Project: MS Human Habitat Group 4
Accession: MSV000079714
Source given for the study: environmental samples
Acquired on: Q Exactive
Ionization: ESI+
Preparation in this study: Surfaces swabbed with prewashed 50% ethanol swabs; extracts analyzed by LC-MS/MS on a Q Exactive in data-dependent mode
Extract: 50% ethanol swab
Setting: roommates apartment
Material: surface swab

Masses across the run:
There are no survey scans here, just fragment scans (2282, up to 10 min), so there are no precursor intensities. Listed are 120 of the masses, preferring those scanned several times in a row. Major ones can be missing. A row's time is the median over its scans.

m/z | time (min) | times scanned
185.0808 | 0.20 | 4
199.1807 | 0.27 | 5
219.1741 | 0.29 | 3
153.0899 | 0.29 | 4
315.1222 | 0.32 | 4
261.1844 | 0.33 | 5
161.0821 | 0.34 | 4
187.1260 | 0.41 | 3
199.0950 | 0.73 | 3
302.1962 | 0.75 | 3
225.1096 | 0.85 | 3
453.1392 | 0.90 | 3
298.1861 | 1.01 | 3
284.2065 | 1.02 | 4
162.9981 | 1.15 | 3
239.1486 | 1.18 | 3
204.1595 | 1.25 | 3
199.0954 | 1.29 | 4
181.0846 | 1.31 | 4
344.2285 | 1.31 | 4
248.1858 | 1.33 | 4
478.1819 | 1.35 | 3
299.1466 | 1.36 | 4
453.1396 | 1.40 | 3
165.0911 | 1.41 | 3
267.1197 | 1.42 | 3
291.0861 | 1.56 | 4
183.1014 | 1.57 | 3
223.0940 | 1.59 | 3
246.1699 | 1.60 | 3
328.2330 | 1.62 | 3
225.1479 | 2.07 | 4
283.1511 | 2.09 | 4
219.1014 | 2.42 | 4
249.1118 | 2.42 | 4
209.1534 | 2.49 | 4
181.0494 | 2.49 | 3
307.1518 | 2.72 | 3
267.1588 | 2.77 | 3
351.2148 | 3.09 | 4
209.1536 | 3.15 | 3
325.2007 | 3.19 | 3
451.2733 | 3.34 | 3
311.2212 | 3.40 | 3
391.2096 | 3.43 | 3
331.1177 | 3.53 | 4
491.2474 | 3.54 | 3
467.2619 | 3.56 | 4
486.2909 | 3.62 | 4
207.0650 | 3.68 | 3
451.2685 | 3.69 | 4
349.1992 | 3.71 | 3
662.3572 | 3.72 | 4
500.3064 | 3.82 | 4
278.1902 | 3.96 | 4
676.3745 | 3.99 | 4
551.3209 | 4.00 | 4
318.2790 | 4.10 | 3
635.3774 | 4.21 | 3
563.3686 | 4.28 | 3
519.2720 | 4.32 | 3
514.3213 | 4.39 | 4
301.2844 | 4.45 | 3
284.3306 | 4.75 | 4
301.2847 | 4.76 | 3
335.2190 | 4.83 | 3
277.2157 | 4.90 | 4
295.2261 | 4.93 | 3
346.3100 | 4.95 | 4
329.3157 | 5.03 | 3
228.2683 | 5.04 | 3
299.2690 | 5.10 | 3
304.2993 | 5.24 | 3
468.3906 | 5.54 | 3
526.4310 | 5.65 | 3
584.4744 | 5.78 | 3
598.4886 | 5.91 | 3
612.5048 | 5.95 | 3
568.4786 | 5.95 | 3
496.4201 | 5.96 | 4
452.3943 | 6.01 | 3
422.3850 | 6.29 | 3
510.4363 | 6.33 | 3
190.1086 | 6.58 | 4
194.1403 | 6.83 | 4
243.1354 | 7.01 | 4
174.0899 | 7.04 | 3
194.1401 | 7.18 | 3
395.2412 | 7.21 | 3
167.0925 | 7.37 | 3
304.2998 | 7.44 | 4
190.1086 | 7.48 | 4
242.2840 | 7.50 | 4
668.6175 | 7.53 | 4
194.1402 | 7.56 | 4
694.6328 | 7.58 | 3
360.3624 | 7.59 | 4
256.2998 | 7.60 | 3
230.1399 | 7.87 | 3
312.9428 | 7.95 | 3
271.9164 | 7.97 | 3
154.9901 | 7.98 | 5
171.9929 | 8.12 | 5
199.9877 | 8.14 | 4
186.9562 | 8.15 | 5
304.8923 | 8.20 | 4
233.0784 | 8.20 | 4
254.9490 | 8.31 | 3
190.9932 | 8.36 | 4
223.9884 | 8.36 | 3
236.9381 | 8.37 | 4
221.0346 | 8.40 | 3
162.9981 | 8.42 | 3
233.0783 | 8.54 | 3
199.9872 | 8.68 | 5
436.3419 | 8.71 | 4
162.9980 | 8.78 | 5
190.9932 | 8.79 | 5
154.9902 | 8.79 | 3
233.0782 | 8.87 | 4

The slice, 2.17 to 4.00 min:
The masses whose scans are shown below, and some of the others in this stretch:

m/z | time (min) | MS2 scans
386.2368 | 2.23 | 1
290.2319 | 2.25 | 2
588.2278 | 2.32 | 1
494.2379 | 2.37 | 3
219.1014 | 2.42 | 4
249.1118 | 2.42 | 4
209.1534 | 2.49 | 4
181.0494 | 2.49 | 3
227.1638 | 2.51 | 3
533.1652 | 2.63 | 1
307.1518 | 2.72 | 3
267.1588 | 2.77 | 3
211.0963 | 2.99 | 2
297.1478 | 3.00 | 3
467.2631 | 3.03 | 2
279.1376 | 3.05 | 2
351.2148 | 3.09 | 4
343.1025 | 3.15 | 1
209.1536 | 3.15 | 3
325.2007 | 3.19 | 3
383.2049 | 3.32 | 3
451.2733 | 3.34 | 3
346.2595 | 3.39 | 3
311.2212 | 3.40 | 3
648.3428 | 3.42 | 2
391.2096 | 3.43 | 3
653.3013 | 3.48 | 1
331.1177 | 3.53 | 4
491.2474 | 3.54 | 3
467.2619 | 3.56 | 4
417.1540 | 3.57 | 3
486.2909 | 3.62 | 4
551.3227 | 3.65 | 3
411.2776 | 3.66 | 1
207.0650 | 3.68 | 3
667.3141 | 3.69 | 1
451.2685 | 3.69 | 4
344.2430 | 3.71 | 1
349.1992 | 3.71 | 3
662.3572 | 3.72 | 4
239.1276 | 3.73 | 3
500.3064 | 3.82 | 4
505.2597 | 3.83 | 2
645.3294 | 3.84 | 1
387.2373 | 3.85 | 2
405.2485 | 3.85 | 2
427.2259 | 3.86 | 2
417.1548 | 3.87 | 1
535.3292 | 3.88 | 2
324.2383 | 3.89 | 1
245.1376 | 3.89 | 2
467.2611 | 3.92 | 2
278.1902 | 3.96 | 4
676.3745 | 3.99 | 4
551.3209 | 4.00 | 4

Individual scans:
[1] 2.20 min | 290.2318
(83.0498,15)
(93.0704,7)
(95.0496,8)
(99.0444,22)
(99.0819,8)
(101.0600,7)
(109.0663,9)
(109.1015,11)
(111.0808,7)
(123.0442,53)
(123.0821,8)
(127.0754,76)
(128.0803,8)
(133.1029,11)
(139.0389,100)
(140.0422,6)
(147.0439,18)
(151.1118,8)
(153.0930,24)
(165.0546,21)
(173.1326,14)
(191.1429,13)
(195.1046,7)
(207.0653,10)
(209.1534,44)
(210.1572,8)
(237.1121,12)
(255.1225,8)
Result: By mass alone: 101.0600 C5H9O2+, 83.0498 C5H7O+. No confident formula. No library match.

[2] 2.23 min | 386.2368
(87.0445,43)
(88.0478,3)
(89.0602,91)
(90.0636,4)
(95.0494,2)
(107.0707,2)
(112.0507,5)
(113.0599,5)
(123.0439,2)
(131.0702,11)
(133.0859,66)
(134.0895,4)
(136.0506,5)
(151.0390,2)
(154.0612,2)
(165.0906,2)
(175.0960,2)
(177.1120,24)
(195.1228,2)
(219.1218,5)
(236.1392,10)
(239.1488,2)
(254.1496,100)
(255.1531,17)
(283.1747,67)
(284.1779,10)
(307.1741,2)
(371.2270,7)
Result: Likely formula C16H32O9 ([M+NH4]+, ion C16H36NO9+). Estimated probability 0.89.
Assigned peaks: 87.0445 C4H7O2+; 89.0602 C4H9O2+; 113.0599 C6H9O2+; 131.0702 C6H11O3+; 133.0859 C6H13O3+; 177.1120 C8H17O4+; 283.1747 C12H27O7+ (loss of C4H9NO2)
Ranked candidates for C16H32O9 [M+NH4]+: COC(=O)CCOCCOCCOCCOCCOCCOCCO, p=13%; none of these, p=87%

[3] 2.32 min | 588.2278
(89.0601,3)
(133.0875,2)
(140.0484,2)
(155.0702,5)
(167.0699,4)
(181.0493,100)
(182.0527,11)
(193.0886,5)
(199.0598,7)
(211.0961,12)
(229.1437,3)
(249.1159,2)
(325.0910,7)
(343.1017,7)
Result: Likely formula C26H34O14 ([M+NH4]+, ion C26H38NO14+). Estimated probability 0.73.
Assigned peaks: 155.0702 C8H11O3+; 181.0493 C9H9O4+; 199.0598 C9H11O5+; 211.0961 C11H15O4+; 325.0910 C15H17O8+; 343.1017 C15H19O9+

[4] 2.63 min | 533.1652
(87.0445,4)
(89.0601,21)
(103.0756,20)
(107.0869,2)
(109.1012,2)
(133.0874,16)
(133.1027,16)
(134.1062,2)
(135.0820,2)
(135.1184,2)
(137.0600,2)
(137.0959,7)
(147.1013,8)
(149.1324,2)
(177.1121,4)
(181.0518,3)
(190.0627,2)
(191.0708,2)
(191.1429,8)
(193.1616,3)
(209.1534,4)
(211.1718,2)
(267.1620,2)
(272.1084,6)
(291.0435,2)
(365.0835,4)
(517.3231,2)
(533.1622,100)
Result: By mass alone: 149.1324 C11H17+, 147.1013 C7H15O3+, 137.0959 C9H13O+, 137.0600 C8H9O2+, 109.1012 C8H13+, 103.0756 C5H11O2+, 89.0601 C4H9O2+, 87.0445 C4H7O2+. Often a marker: 89.0601 (polyethylene glycol unit); isomers are possible. No confident formula. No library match.

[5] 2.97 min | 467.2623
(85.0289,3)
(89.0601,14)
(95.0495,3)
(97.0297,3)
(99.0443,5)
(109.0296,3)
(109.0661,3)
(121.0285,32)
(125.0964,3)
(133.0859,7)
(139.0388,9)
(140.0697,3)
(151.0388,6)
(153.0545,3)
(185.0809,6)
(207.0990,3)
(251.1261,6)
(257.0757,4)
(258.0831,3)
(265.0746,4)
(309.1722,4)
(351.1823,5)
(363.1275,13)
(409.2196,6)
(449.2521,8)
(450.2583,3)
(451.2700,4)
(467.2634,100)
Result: Best ion formula, uncertain: C23H40NaO8+. This scan alone may not settle the call. Estimated probability 0.67.
Assigned peaks: 85.0289 C4H5O2+; 89.0601 C4H9O2+; 95.0495 C6H7O+; 99.0443 C5H7O2+; 121.0285 C7H5O2+; 125.0964 C8H13O+; 133.0859 C6H13O3+; 139.0388 C7H7O3+; 151.0388 C8H7O3+; 153.0545 C8H9O3+; 185.0809 C9H13O4+; 207.0990 C10H16NaO3+; 251.1261 C12H20NaO4+; 409.2196 C20H34NaO7+ (loss of C3H6O); 449.2521 C23H38NaO7+ (loss of H2O); 467.2634 C23H40NaO8+ (precursor)

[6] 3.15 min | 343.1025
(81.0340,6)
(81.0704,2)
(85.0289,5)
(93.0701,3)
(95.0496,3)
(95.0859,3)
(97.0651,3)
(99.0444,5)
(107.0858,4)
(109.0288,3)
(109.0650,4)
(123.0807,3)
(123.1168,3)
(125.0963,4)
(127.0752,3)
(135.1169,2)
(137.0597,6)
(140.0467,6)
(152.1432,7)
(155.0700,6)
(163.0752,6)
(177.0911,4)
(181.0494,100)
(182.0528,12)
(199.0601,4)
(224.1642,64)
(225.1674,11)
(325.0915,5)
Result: Best ion formula, uncertain: C15H19O9+. Estimated probability 0.60.
Assigned peaks: 81.0340 C5H5O+; 85.0289 C4H5O2+; 99.0444 C5H7O2+; 107.0858 C8H11+; 137.0597 C8H9O2+; 155.0700 C8H11O3+ (loss of C7H8O6); 163.0752 C10H11O2+ (loss of C5H8O7); 177.0911 C11H13O2+ (loss of C4H6O7); 181.0494 C9H9O4+ (loss of C6H10O5); 325.0915 C15H17O8+ (loss of H2O)

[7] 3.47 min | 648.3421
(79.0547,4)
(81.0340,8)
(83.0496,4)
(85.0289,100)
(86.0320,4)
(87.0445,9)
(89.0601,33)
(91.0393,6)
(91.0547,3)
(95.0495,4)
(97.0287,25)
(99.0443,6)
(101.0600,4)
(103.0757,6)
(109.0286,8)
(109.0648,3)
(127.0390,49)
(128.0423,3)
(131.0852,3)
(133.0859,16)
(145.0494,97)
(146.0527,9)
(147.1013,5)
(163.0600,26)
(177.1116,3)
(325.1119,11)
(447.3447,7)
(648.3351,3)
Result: [M+NH4]+ of C27H50O16; a weak lead is CCCCCCCCOC1OC(COC2OC(CO)C(OC)C(O)C2O)C(O)C(OC2OC(CO)C(O)C(O)C2O)C1O or something close to it. Estimated probability 0.51.
Assigned peaks: 81.0340 C5H5O+; 83.0496 C5H7O+; 85.0289 C4H5O2+; 87.0445 C4H7O2+; 89.0601 C4H9O2+; 91.0393 C3H7O3+; 97.0287 C5H5O2+; 99.0443 C5H7O2+; 103.0757 C5H11O2+; 109.0286 C6H5O2+; 127.0390 C6H7O3+; 133.0859 C6H13O3+; 145.0494 C6H9O4+; 147.1013 C7H15O3+; 163.0600 C6H11O5+; 325.1119 C12H21O10+

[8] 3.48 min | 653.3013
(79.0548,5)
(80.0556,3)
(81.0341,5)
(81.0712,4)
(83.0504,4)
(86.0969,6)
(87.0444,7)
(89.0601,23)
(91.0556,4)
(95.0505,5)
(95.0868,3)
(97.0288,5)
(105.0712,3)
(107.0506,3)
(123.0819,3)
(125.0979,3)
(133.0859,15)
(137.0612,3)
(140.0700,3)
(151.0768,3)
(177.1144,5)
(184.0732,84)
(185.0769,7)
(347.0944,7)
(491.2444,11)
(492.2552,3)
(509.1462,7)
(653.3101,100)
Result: By mass alone: 133.0859 C6H13O3+, 97.0288 C5H5O2+, 89.0601 C4H9O2+, 87.0444 C4H7O2+, 86.0969 C5H12N+, 81.0341 C5H5O+, 79.0548 C6H7+. Often a marker: 133.0859 (polyethylene glycol unit), 89.0601 (polyethylene glycol unit); isomers are possible. No confident formula. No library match.

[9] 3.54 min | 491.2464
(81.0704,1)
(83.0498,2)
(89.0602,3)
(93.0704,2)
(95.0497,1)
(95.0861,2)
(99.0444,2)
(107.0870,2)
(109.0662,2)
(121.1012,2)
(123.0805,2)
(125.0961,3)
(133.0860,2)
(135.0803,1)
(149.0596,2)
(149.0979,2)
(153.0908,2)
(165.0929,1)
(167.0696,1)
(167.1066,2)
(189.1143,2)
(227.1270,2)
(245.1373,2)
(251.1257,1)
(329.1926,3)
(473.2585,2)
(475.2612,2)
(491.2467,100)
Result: Likely formula C21H40O11 ([M+Na]+, ion C21H40NaO11+). Another ion of the same compound would help confirm this. Estimated probability 0.75.
Assigned peaks: 81.0704 C6H9+; 83.0498 C5H7O+; 89.0602 C4H9O2+; 93.0704 C7H9+; 95.0497 C6H7O+; 95.0861 C7H11+; 99.0444 C5H7O2+; 121.1012 C9H13+; 123.0805 C8H11O+; 125.0961 C8H13O+; 133.0860 C6H13O3+; 135.0803 C9H11O+; 149.0596 C9H9O2+; 153.0908 C9H13O2+; 167.0696 C9H11O3+; 167.1066 C10H15O2+; 227.1270 C12H19O4+; 251.1257 C12H20NaO4+; 329.1926 C15H30NaO6+ (loss of C6H10O5); 491.2467 C21H40NaO11+ (precursor)

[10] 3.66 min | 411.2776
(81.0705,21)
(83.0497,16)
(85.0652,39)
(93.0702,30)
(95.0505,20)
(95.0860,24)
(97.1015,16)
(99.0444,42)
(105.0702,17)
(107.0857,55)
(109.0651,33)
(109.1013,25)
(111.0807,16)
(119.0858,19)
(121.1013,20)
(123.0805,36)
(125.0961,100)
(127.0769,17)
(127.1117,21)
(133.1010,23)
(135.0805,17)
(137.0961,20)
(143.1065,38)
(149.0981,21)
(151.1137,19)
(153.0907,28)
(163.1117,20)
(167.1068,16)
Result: By mass alone: 163.1117 C11H15O+, 143.1065 C8H15O2+, 137.0961 C9H13O+, 135.0805 C9H11O+, 133.1010 C10H13+, 127.1117 C8H15O+, 125.0961 C8H13O+, 123.0805 C8H11O+, 121.1013 C9H13+, 119.0858 C9H11+, 111.0807 C7H11O+, 109.1013 C8H13+, 109.0651 C7H9O+, 107.0857 C8H11+, 105.0702 C8H9+, 99.0444 C5H7O2+, 97.1015 C7H13+, 95.0860 C7H11+, 93.0702 C7H9+, 85.0652 C5H9O+, 83.0497 C5H7O+, 81.0705 C6H9+. No confident formula. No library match.

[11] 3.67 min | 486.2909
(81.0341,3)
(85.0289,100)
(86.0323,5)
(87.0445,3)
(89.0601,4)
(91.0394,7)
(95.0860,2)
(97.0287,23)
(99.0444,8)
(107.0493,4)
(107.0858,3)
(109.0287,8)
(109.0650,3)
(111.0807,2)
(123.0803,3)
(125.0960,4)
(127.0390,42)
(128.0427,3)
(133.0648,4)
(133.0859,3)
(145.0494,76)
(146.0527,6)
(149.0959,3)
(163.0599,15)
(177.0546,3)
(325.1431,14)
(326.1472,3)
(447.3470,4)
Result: Elutes with scan 9, and the two masses fit one molecule, C21H40O11, as [M+Na]+ there and [M+NH4]+ here. So this ion is probably C21H44NO11+.
Assigned peaks: 85.0289 C4H5O2+; 89.0601 C4H9O2+; 91.0394 C3H7O3+; 97.0287 C5H5O2+; 99.0444 C5H7O2+; 109.0287 C6H5O2+; 125.0960 C8H13O+; 127.0390 C6H7O3+; 145.0494 C6H9O4+; 163.0599 C6H11O5+

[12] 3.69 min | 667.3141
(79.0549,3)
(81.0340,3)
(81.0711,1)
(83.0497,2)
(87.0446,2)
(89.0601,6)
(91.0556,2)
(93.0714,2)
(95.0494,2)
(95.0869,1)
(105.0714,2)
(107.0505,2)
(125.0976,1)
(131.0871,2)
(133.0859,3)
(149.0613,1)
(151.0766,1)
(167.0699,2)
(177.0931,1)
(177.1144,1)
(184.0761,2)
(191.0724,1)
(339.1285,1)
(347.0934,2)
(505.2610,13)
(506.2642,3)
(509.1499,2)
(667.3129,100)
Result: Likely formula C28H52O16 ([M+Na]+, ion C28H52NaO16+). Another ion of the same compound would help confirm this. Estimated probability 0.84.
Assigned peaks: 79.0549 C6H7+; 81.0340 C5H5O+; 83.0497 C5H7O+; 87.0446 C4H7O2+; 89.0601 C4H9O2+; 95.0494 C6H7O+; 133.0859 C6H13O3+; 167.0699 C9H11O3+; 339.1285 C13H23O10+; 505.2610 C22H42NaO11+ (loss of C6H10O5); 667.3129 C28H52NaO16+ (precursor)

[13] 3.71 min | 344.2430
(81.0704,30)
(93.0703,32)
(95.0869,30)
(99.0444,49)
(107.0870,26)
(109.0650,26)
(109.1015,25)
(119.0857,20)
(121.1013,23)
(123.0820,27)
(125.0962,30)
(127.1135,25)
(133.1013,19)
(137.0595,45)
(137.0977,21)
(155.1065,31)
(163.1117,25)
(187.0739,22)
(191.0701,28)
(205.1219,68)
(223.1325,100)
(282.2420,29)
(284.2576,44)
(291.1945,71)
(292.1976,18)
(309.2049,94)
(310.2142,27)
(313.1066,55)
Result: Ion formula C18H34NO5+; adduct and structure open. Estimated probability 0.96.
Assigned peaks: 81.0704 C6H9+; 93.0703 C7H9+; 99.0444 C5H7O2+; 109.0650 C7H9O+; 109.1015 C8H13+; 119.0857 C9H11+; 121.1013 C9H13+; 125.0962 C8H13O+; 133.1013 C10H13+; 137.0595 C8H9O2+; 155.1065 C9H15O2+ (loss of C9H19NO3); 163.1117 C11H15O+; 282.2420 C17H32NO2+ (loss of CH2O3); 291.1945 C18H27O3+ (loss of 2 H2O + NH3); 309.2049 C18H29O4+ (loss of H2O + NH3); 310.2142 C18H30O4+•

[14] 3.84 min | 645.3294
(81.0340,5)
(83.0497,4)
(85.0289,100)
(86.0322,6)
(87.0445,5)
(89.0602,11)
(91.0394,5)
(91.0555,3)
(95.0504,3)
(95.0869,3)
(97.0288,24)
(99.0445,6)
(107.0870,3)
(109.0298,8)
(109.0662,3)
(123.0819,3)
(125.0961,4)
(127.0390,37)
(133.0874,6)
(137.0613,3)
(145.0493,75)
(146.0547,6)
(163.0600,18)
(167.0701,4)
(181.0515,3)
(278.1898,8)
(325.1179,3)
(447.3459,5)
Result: By mass alone: 127.0390 C6H7O3+, 99.0445 C5H7O2+, 97.0288 C5H5O2+, 91.0394 C3H7O3+, 89.0602 C4H9O2+, 85.0289 C4H5O2+. No confident formula. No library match.

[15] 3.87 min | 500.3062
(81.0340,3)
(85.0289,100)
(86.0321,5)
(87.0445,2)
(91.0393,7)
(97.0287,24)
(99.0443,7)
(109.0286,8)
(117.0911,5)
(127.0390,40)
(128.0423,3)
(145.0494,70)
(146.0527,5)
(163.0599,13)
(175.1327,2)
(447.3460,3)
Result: Likely formula C22H42O11 ([M+NH4]+, ion C22H46NO11+). Estimated probability 0.99. Class: Fatty Acyls.
Assigned peaks: 85.0289 C4H5O2+; 91.0393 C3H7O3+; 97.0287 C5H5O2+; 99.0443 C5H7O2+; 109.0286 C6H5O2+; 117.0911 C6H13O2+; 127.0390 C6H7O3+; 145.0494 C6H9O4+; 163.0599 C6H11O5+
Ranked candidates for C22H42O11 [M+NH4]+: decyl beta-maltopyranoside, CCCCCCCCCCOC1OC(CO)C(OC2OC(CO)C(O)C(O)C2O)C(O)C1O, p=10%; CCCCCCCCCCOC1OC(CO)C(O)C(O)C1OC1OC(CO)C(O)C(O)C1O, p=7%; none of these, p=83%

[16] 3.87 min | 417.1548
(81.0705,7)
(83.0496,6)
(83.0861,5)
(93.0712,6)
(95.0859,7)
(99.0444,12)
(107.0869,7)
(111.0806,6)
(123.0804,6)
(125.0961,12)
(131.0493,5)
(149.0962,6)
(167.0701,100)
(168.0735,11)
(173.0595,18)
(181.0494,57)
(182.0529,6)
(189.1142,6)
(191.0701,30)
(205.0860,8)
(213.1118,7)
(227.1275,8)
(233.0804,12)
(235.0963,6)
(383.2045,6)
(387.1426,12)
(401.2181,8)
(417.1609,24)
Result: Ion formula C22H25O8+; adduct and structure open. Estimated probability 1.00. Class: Furanoid lignans.
Assigned peaks: 81.0705 C6H9+; 83.0496 C5H7O+; 83.0861 C6H11+; 95.0859 C7H11+; 99.0444 C5H7O2+; 111.0806 C7H11O+; 123.0804 C8H11O+; 125.0961 C8H13O+; 131.0493 C9H7O+; 149.0962 C10H13O+; 167.0701 C9H11O3+; 173.0595 C11H9O2+; 181.0494 C9H9O4+; 191.0701 C11H11O3+; 205.0860 C12H13O3+; 213.1118 C11H17O4+; 227.1275 C12H19O4+ (loss of C10H6O4); 233.0804 C13H13O4+ (loss of C9H12O4); 235.0963 C13H15O4+ (loss of C9H10O4); 387.1426 C21H23O7+ (loss of CH2O)

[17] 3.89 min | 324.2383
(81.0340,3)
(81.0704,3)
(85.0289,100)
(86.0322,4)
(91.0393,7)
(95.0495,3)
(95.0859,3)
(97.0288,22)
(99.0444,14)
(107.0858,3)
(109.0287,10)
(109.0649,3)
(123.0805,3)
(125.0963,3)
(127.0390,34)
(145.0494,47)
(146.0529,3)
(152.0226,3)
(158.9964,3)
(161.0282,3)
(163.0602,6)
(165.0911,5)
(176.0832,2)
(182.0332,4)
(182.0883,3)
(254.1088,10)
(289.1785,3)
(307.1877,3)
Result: By mass alone: 109.0287 C6H5O2+, 99.0444 C5H7O2+, 97.0288 C5H5O2+, 91.0393 C3H7O3+, 85.0289 C4H5O2+. No confident formula. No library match.

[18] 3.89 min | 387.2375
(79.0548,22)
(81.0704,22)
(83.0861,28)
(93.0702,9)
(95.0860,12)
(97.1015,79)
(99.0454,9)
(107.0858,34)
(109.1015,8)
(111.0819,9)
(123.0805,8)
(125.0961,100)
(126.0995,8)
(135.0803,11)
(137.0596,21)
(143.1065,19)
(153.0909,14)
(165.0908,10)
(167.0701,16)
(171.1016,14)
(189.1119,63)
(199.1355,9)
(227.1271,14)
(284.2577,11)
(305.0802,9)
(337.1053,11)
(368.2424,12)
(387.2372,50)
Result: Ion formula C20H35O7+; adduct and structure open. Estimated probability 0.97.
Assigned peaks: 79.0548 C6H7+; 81.0704 C6H9+; 83.0861 C6H11+; 93.0702 C7H9+; 95.0860 C7H11+; 97.1015 C7H13+; 107.0858 C8H11+; 109.1015 C8H13+; 123.0805 C8H11O+; 125.0961 C8H13O+; 135.0803 C9H11O+; 137.0596 C8H9O2+; 143.1065 C8H15O2+; 153.0909 C9H13O2+; 165.0908 C10H13O2+; 167.0701 C9H11O3+; 171.1016 C9H15O3+; 189.1119 C9H17O4+ (loss of C11H18O3); 227.1271 C12H19O4+ (loss of C8H16O3); 387.2372 C20H35O7+ (precursor)

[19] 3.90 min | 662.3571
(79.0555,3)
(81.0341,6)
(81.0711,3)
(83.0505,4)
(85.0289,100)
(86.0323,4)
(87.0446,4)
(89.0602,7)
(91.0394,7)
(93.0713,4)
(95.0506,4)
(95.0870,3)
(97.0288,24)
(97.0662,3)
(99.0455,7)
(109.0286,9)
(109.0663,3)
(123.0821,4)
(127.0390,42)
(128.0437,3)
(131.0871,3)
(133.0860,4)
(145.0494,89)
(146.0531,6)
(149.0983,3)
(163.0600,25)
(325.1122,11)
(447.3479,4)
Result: This mass peaks at the same time as that of scan 12, and the two masses fit one molecule, C28H52O16, as [M+Na]+ there and [M+NH4]+ here. So this ion is probably C28H56NO16+.
Assigned peaks: 81.0341 C5H5O+; 85.0289 C4H5O2+; 87.0446 C4H7O2+; 89.0602 C4H9O2+; 91.0394 C3H7O3+; 97.0288 C5H5O2+; 109.0286 C6H5O2+; 127.0390 C6H7O3+; 133.0860 C6H13O3+; 145.0494 C6H9O4+; 163.0600 C6H11O5+; 325.1122 C12H21O10+

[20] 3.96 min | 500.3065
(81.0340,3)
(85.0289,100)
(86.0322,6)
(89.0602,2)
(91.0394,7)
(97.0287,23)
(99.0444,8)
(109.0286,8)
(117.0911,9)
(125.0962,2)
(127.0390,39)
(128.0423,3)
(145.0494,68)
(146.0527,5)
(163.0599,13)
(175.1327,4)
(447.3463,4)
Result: Likely formula C22H42O11 ([M+NH4]+, ion C22H46NO11+). Estimated probability 0.96.
Assigned peaks: 85.0289 C4H5O2+; 91.0394 C3H7O3+; 97.0287 C5H5O2+; 99.0444 C5H7O2+; 109.0286 C6H5O2+; 117.0911 C6H13O2+; 127.0390 C6H7O3+; 145.0494 C6H9O4+; 163.0599 C6H11O5+

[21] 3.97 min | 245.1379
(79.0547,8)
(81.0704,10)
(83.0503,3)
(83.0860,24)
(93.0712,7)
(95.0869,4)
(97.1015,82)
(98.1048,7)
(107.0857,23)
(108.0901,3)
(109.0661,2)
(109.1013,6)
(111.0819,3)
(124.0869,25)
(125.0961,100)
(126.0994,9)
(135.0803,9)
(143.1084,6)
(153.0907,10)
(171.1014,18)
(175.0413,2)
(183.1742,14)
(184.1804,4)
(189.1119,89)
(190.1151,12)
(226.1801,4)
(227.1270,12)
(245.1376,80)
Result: Ion formula C12H21O5+; adduct and structure open. Estimated probability 0.99.
Assigned peaks: 79.0547 C6H7+ (loss of C6H14O5); 81.0704 C6H9+ (loss of C6H12O5); 83.0860 C6H11+ (loss of C6H10O5); 97.1015 C7H13+ (loss of C5H8O5); 107.0857 C8H11+ (loss of C4H10O5); 109.1013 C8H13+ (loss of C4H8O5); 125.0961 C8H13O+ (loss of C4H8O4); 135.0803 C9H11O+; 153.0907 C9H13O2+ (loss of C3H8O3); 171.1014 C9H15O3+ (loss of C3H6O2); 189.1119 C9H17O4+ (loss of C3H4O); 227.1270 C12H19O4+ (loss of H2O); 245.1376 C12H21O5+ (precursor)

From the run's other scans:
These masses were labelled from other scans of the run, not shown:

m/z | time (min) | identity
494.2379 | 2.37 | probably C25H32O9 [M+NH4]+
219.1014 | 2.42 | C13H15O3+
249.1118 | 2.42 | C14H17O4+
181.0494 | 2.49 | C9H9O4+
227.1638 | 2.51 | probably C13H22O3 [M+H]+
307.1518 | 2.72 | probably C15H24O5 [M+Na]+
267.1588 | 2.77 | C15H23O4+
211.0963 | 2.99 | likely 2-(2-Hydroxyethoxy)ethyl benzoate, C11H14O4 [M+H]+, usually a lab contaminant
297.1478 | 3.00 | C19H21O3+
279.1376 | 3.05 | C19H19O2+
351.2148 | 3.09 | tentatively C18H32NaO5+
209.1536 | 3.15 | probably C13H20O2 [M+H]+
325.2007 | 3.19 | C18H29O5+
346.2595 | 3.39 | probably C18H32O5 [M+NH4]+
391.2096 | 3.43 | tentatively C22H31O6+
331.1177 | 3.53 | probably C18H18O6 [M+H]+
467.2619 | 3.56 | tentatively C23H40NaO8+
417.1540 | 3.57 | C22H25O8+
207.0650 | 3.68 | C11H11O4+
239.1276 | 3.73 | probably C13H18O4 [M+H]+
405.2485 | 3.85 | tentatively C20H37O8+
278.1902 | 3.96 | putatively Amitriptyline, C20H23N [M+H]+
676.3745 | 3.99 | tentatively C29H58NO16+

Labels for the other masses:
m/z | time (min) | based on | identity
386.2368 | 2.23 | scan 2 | probably C16H32O9 [M+NH4]+
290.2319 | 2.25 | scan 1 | unassigned
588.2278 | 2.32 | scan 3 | probably C26H34O14 [M+NH4]+
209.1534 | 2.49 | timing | probably [M+H-H2O]+ of the molecule that gives 227.1638 (C13H22O3)
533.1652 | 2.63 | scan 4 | unassigned
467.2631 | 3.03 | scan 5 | tentatively C23H40NaO8+
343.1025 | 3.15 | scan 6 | tentatively C15H19O9+
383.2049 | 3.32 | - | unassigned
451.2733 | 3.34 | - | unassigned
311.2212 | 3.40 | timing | probably [M+H-H2O]+ of the molecule that gives 346.2595 (C18H32O5)
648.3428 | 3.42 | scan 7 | tentatively CCCCCCCCOC1OC(COC2OC(CO)C(OC)C(O)C2O)C(O)C(OC2OC(CO)C(O)C(O)C2O)C1O or an isomer, C27H50O16 [M+NH4]+
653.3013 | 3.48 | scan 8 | unassigned
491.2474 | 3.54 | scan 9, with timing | probably [M+Na]+ of the molecule that gives 486.2909 (C21H40O11)
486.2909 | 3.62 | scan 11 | probably C21H40O11 [M+NH4]+
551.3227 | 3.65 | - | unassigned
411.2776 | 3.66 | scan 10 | unassigned
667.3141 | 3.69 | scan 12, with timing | probably [M+Na]+ of the molecule that gives 662.3572 (C28H52O16)
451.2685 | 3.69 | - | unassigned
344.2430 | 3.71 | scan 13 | C18H34NO5+
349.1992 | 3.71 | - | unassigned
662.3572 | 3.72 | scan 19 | probably C28H52O16 [M+NH4]+
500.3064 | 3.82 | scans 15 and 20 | probably C22H42O11 [M+NH4]+
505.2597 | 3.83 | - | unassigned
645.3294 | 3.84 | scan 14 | unassigned
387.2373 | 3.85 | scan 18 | C20H35O7+
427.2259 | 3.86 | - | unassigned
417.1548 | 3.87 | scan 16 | C22H25O8+
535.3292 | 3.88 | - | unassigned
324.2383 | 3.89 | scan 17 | unassigned
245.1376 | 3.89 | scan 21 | C12H21O5+
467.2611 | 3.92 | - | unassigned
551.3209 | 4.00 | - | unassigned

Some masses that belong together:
- At 2.51 min, 2 masses probably come from one molecule, C13H22O3: 227.1638 [M+H]+ and 209.1534 [M+H-H2O]+.
- At 3.39 min, 2 masses probably come from one molecule, C18H32O5: 346.2595 [M+NH4]+ and 311.2212 [M+H-H2O]+.
- At 3.62 min, 2 masses probably come from one molecule, C21H40O11: 486.2909 [M+NH4]+ and 491.2474 [M+Na]+.
- At 3.72 min, 2 masses probably come from one molecule, C28H52O16: 662.3572 [M+NH4]+ and 667.3141 [M+Na]+.